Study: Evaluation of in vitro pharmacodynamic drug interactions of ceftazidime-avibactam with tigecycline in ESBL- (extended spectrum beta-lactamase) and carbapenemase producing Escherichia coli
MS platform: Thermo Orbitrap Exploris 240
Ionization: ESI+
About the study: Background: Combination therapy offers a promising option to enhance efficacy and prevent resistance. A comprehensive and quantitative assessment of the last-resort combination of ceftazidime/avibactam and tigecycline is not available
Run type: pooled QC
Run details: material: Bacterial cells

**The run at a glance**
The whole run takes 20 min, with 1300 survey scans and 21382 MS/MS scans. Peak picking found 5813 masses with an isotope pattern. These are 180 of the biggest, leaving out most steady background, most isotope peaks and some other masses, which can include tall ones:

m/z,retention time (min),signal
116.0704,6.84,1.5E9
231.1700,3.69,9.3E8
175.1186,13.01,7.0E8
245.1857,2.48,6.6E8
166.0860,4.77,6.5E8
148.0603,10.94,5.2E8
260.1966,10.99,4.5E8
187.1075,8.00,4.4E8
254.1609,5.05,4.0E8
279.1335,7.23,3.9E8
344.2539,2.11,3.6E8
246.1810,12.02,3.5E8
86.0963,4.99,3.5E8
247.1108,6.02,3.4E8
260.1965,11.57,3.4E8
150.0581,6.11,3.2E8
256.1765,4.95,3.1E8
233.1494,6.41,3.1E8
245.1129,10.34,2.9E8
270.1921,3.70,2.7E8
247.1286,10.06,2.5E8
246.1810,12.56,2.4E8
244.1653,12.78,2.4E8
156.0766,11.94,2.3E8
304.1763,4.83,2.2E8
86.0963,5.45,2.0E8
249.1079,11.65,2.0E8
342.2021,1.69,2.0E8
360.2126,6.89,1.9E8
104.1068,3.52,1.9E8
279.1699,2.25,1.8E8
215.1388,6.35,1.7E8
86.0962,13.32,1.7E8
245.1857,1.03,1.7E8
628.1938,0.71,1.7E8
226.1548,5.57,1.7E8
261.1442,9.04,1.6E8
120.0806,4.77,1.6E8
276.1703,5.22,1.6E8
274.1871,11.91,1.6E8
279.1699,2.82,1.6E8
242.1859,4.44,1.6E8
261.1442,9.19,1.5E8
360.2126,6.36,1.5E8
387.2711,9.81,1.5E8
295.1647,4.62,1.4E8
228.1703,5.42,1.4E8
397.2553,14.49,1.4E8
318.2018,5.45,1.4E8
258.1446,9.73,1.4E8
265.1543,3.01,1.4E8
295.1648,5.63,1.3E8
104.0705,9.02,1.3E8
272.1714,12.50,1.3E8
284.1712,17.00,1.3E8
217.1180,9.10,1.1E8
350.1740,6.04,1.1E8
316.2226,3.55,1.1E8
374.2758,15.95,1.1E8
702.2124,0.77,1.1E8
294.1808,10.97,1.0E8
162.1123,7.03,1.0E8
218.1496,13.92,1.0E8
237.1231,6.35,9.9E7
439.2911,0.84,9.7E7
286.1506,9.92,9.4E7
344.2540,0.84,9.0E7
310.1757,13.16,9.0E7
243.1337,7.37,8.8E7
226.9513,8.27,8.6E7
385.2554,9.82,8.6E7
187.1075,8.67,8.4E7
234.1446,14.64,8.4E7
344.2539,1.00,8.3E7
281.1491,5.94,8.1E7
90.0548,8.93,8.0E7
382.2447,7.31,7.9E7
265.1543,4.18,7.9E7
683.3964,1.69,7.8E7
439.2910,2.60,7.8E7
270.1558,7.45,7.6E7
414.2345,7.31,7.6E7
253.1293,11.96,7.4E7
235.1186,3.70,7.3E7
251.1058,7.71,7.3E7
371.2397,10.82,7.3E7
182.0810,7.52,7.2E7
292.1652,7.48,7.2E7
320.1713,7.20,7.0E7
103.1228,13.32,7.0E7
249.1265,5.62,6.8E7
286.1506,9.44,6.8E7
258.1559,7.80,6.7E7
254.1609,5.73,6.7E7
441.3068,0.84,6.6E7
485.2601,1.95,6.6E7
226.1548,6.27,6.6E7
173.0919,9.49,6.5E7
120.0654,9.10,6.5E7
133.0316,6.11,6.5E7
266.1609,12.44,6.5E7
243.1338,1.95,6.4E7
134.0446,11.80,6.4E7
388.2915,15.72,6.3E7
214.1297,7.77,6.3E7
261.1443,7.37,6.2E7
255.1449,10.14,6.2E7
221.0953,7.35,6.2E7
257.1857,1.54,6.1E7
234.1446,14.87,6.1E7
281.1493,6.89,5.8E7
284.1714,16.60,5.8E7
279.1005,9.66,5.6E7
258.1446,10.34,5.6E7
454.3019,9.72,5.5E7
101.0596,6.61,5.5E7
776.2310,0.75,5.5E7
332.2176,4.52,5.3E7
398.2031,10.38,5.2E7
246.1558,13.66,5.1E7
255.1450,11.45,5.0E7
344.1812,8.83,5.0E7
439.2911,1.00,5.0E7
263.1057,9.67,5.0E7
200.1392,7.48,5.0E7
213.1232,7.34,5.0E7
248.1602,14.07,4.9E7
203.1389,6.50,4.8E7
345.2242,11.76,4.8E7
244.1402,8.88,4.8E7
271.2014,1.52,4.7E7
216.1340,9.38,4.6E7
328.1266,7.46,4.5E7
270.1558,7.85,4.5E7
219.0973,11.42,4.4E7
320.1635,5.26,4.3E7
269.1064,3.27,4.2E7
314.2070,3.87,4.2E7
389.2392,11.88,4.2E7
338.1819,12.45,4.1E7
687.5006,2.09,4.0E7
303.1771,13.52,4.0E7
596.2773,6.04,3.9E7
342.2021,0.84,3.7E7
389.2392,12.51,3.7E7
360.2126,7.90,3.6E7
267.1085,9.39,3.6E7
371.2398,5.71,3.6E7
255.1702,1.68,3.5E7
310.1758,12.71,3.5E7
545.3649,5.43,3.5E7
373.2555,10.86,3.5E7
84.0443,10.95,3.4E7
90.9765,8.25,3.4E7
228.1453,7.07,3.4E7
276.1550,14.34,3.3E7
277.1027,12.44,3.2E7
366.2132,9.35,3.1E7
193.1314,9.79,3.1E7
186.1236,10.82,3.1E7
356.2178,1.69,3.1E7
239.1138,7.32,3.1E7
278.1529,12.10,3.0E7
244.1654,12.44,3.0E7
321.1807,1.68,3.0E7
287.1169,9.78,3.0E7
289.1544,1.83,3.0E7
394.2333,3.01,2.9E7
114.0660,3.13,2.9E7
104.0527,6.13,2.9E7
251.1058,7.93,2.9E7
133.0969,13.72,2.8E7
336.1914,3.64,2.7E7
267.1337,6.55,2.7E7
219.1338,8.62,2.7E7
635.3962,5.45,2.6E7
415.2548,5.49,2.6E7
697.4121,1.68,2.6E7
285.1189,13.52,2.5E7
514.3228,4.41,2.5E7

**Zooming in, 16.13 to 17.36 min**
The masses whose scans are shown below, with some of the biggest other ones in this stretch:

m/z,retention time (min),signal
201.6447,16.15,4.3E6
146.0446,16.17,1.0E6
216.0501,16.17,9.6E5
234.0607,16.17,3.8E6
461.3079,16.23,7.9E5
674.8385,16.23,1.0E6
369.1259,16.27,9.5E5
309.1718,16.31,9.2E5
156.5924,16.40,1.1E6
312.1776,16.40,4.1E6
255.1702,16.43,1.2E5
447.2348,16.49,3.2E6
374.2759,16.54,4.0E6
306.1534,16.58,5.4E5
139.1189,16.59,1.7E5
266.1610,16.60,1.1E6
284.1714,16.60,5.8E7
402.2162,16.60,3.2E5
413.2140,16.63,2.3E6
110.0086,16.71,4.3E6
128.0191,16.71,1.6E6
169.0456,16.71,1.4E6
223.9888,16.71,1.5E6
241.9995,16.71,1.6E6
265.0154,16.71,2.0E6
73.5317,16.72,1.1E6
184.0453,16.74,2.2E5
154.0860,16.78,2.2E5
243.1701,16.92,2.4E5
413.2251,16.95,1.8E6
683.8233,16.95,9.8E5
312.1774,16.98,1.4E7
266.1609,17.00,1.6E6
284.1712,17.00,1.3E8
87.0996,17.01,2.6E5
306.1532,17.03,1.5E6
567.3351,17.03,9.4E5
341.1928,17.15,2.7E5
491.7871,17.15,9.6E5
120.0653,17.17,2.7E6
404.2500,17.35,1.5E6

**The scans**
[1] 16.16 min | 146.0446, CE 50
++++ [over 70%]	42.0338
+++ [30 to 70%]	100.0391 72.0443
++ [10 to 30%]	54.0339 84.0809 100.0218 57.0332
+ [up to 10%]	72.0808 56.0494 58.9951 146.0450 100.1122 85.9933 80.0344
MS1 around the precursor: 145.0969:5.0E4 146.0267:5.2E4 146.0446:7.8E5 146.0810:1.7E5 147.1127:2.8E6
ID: Ion formula C5H8NO4+; adduct and structure open. Class: Carboxylic acids and derivatives.
Fragment ions: 146.0450 C5H8NO4+ precursor | 100.0391 C4H6NO2+ | 80.0344 CH6NO3+ | 72.0443 C3H6NO+ | 57.0332 C3H5O+ | 56.0494 C3H6N+ | 54.0339 C3H4N+ | 42.0338 C2H4N+

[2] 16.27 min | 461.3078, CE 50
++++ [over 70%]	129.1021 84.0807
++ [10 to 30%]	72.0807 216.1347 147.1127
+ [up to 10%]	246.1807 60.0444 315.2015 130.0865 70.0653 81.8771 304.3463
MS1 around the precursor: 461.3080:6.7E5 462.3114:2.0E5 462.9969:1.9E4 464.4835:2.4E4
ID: Likely formula C20H40N6O6 ([M+H]+, ion C20H41N6O6+). Class: Polypeptides.
Fragment ions: 315.2015 C14H27N4O4+ | 246.1807 C11H24N3O3+ | 216.1347 C9H18N3O3+ | 147.1127 C6H15N2O2+ | 130.0865 C6H12NO2+ | 129.1021 C6H13N2O+ | 84.0807 C5H10N+ | 72.0807 C4H10N+ | 70.0653 C4H8N+ | 60.0444 C2H6NO+
Candidates for C20H40N6O6 [M+H]+, with the chance of each: CC(C)C(NC(=O)C(CCCCN)NC(=O)C(N)CO)C(=O)NC(CCCCN)C(=O)O (in silico), p=0.19 | not listed, p=0.81

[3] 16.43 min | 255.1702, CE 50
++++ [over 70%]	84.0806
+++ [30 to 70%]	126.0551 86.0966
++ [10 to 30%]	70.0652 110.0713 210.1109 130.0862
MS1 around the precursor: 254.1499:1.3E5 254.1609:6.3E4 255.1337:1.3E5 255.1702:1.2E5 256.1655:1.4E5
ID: Tentative composition C13H23N2O3+. The spectrum may be mixed.
Fragment ions: 130.0862 C6H12NO2+ | 126.0551 C6H8NO2+ | 86.0966 C5H12N+ | 84.0806 C5H10N+ | 70.0652 C4H8N+

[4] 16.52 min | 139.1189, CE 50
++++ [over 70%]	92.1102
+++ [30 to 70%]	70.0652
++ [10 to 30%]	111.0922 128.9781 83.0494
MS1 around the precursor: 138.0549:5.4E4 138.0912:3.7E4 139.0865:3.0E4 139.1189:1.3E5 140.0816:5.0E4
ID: The ion at 70.0652 would be the monomer if this is a proton-bound dimer.

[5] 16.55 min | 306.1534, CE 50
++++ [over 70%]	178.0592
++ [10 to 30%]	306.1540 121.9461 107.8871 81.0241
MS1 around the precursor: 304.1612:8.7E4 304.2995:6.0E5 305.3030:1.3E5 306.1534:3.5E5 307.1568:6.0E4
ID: Likely formula C12H21N5O3 ([M+Na]+, ion C12H21N5NaO3+). Class: Carboxylic acids and derivatives. This ion alone may not settle the call.
Fragment ions: 306.1540 C12H21N5NaO3+ precursor | 178.0592 C6H9N3NaO2+

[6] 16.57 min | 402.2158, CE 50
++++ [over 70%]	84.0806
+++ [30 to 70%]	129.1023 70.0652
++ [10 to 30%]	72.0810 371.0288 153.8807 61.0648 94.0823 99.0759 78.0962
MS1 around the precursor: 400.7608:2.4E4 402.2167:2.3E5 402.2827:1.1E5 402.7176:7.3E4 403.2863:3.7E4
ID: Fragments with one fitting formula: 129.1023 C6H13N2O+, 84.0806 C5H10N+, 72.0810 C4H10N+, 70.0652 C4H8N+, 61.0648 C3H9O+.

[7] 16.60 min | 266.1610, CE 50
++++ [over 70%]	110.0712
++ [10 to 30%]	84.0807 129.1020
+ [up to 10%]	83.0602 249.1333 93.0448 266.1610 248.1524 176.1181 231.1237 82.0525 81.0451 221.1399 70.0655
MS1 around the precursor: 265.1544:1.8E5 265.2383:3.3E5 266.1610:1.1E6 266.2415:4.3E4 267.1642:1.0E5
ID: Ion formula C12H20N5O2+; adduct and structure open. Class: Carboxylic acids and derivatives.
Fragment ions: 266.1610 C12H20N5O2+ precursor | 129.1020 C6H13N2O+ | 110.0712 C5H8N3+ | 93.0448 C5H5N2+ | 84.0807 C5H10N+ | 83.0602 C4H7N2+

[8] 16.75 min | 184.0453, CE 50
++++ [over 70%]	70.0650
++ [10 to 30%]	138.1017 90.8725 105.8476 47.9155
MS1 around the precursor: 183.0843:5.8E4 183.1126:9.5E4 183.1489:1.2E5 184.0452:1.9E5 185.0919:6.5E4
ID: Unassigned.

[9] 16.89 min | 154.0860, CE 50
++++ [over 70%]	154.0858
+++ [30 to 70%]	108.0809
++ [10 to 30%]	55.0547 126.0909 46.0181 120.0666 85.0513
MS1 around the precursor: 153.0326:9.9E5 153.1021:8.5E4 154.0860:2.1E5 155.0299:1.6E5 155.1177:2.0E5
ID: Ion formula C8H12NO2+; adduct and structure open.
Fragment ions: 154.0858 C8H12NO2+ precursor | 126.0909 C7H12NO+ | 108.0809 C7H10N+ | 55.0547 C4H7+

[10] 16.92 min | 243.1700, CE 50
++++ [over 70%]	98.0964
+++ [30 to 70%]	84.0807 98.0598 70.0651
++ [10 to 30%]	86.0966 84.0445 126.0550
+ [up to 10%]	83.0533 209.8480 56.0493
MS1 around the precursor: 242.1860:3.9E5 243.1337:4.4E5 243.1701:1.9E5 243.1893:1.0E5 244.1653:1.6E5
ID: Fragments with one fitting formula: 126.0550 C6H8NO2+, 98.0964 C6H12N+, 98.0598 C5H8NO+, 86.0966 C5H12N+, 84.0807 C5H10N+, 84.0445 C4H6NO+, 70.0651 C4H8N+, 56.0493 C3H6N+. The spectrum may be mixed.

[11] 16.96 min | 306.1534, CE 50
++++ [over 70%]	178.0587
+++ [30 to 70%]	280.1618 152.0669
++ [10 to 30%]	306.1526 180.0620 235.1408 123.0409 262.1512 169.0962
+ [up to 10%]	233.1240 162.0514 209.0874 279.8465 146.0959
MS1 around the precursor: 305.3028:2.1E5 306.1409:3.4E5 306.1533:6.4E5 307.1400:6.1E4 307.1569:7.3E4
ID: Likely formula C12H21N5O3 ([M+Na]+, ion C12H21N5NaO3+). Class: Carboxylic acids and derivatives.
Fragment ions: 306.1526 C12H21N5NaO3+ precursor | 235.1408 C11H20N2NaO2+ | 178.0587 C6H9N3NaO2+ | 169.0962 C8H13N2O2+ | 146.0959 C10H12N+ | 123.0409 C5H8NaO2+
Candidates for C12H21N5O3 [M+Na]+, with the chance of each: lysylhistidine, NCCCCC(N)C(=O)NC(Cc1cnc[nH]1)C(=O)O, p=0.28 | Histidinyl-Lysine, NCCCCC(NC(=O)C(N)Cc1c[nH]cn1)C(=O)O, p=0.06 | not listed, p=0.66

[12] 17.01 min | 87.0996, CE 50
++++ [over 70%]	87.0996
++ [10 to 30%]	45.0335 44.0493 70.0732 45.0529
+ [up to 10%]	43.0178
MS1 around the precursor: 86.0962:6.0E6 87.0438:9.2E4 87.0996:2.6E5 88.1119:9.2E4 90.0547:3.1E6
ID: Tentative composition C5H12N+. The selected precursor is its M+1 isotope peak.

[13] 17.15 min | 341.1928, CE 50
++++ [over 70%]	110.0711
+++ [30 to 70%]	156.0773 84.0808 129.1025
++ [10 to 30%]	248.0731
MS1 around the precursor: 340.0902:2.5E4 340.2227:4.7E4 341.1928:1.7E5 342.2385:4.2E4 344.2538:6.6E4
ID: Likely formula C14H24N6O4 ([M+H]+, ion C14H25N6O4+). Class: Polypeptides.
Fragment ions: 156.0773 C6H10N3O2+ | 129.1025 C6H13N2O+ | 110.0711 C5H8N3+ | 84.0808 C5H10N+

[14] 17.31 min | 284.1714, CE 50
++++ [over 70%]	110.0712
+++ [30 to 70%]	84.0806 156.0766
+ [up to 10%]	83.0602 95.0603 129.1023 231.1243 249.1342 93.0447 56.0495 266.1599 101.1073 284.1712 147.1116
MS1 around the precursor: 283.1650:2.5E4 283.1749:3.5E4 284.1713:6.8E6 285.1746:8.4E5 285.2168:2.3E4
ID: This mass peaks at the same time as that of scan 11, and together they fit one molecule, C12H21N5O3, as [M+Na]+ there and [M+H]+ here. Likely lysylhistidine, NCCCCC(N)C(=O)NC(Cc1cnc[nH]1)C(=O)O or a close isomer (C12H21N5O3, [M+H]+).
Fragment ions: 284.1712 C12H22N5O3+ precursor | 156.0766 C6H10N3O2+ | 129.1023 C6H13N2O+ | 110.0712 C5H8N3+ | 95.0603 C5H7N2+ | 84.0806 C5H10N+ | 83.0602 C4H7N2+

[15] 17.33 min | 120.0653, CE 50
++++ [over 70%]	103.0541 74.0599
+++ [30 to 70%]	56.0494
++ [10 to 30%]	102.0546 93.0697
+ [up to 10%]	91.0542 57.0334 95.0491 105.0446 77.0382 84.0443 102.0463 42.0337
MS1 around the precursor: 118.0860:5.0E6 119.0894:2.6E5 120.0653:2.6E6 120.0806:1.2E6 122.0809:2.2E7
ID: Ion formula C4H10NO3+; adduct and structure open.
Fragment ions: 102.0546 C4H8NO2+ | 74.0599 C3H8NO+ | 57.0334 C3H5O+ | 56.0494 C3H6N+

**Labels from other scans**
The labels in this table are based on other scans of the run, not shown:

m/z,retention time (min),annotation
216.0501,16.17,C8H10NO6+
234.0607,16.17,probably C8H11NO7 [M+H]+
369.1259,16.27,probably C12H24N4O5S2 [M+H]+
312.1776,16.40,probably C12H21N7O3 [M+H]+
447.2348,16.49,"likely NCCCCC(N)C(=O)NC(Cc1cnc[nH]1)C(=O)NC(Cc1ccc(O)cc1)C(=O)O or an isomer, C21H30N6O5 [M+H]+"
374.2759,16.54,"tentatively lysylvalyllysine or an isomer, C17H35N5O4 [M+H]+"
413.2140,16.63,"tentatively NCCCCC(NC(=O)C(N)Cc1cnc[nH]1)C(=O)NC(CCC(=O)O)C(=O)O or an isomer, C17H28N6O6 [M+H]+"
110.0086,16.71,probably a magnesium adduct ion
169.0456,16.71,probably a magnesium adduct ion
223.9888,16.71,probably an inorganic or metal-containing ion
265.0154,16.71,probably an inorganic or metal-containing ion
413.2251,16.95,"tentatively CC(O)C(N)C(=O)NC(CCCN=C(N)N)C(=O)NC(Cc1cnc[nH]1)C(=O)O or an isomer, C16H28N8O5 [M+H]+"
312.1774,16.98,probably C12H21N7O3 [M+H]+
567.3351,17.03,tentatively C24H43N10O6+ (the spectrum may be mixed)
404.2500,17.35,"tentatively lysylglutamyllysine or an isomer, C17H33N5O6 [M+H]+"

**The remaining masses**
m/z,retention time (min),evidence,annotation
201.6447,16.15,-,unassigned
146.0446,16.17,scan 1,C5H8NO4+
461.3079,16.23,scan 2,probably C20H40N6O6 [M+H]+
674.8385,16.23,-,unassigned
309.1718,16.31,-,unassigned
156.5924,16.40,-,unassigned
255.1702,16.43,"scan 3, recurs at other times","tentatively C13H23N2O3+ (the spectrum may be mixed) (perhaps background, or a peak's tail)"
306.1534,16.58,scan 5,probably C12H21N5O3 [M+Na]+
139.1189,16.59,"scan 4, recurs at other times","unassigned (perhaps background, or a peak's tail)"
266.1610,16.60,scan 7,C12H20N5O2+
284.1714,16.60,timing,probably [M+H]+ of the molecule that gives 306.1534 (C12H21N5O3)
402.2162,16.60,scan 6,unassigned
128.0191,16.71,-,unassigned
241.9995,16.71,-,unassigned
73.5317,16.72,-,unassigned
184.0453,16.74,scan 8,unassigned
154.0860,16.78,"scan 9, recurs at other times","C8H12NO2+ (perhaps background, or a peak's tail)"
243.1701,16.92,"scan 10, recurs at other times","unassigned (perhaps background, or a peak's tail)"
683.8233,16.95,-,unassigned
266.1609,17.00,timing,probably [M+H-H2O]+ of the molecule that gives 284.1712 (likely lysylhistidine or an isomer)
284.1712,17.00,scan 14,"likely lysylhistidine or an isomer, C12H21N5O3 [M+H]+"
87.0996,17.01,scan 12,perhaps an isotope peak of C5H12N+
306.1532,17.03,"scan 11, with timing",probably [M+Na]+ of the molecule that gives 284.1712 (likely lysylhistidine or an isomer)
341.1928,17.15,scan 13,probably C14H24N6O4 [M+H]+
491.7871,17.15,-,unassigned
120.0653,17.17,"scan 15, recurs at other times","C4H10NO3+ (perhaps background, or a peak's tail)"

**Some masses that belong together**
- At 16.58 min, 2 masses probably come from one molecule, C12H21N5O3: 306.1534 [M+Na]+ and 284.1714 [M+H]+.
- At 17.00 min, 3 masses probably come from one molecule, likely lysylhistidine or an isomer (C12H21N5O3): 284.1712 [M+H]+, 306.1532 [M+Na]+ and 266.1609 [M+H-H2O]+.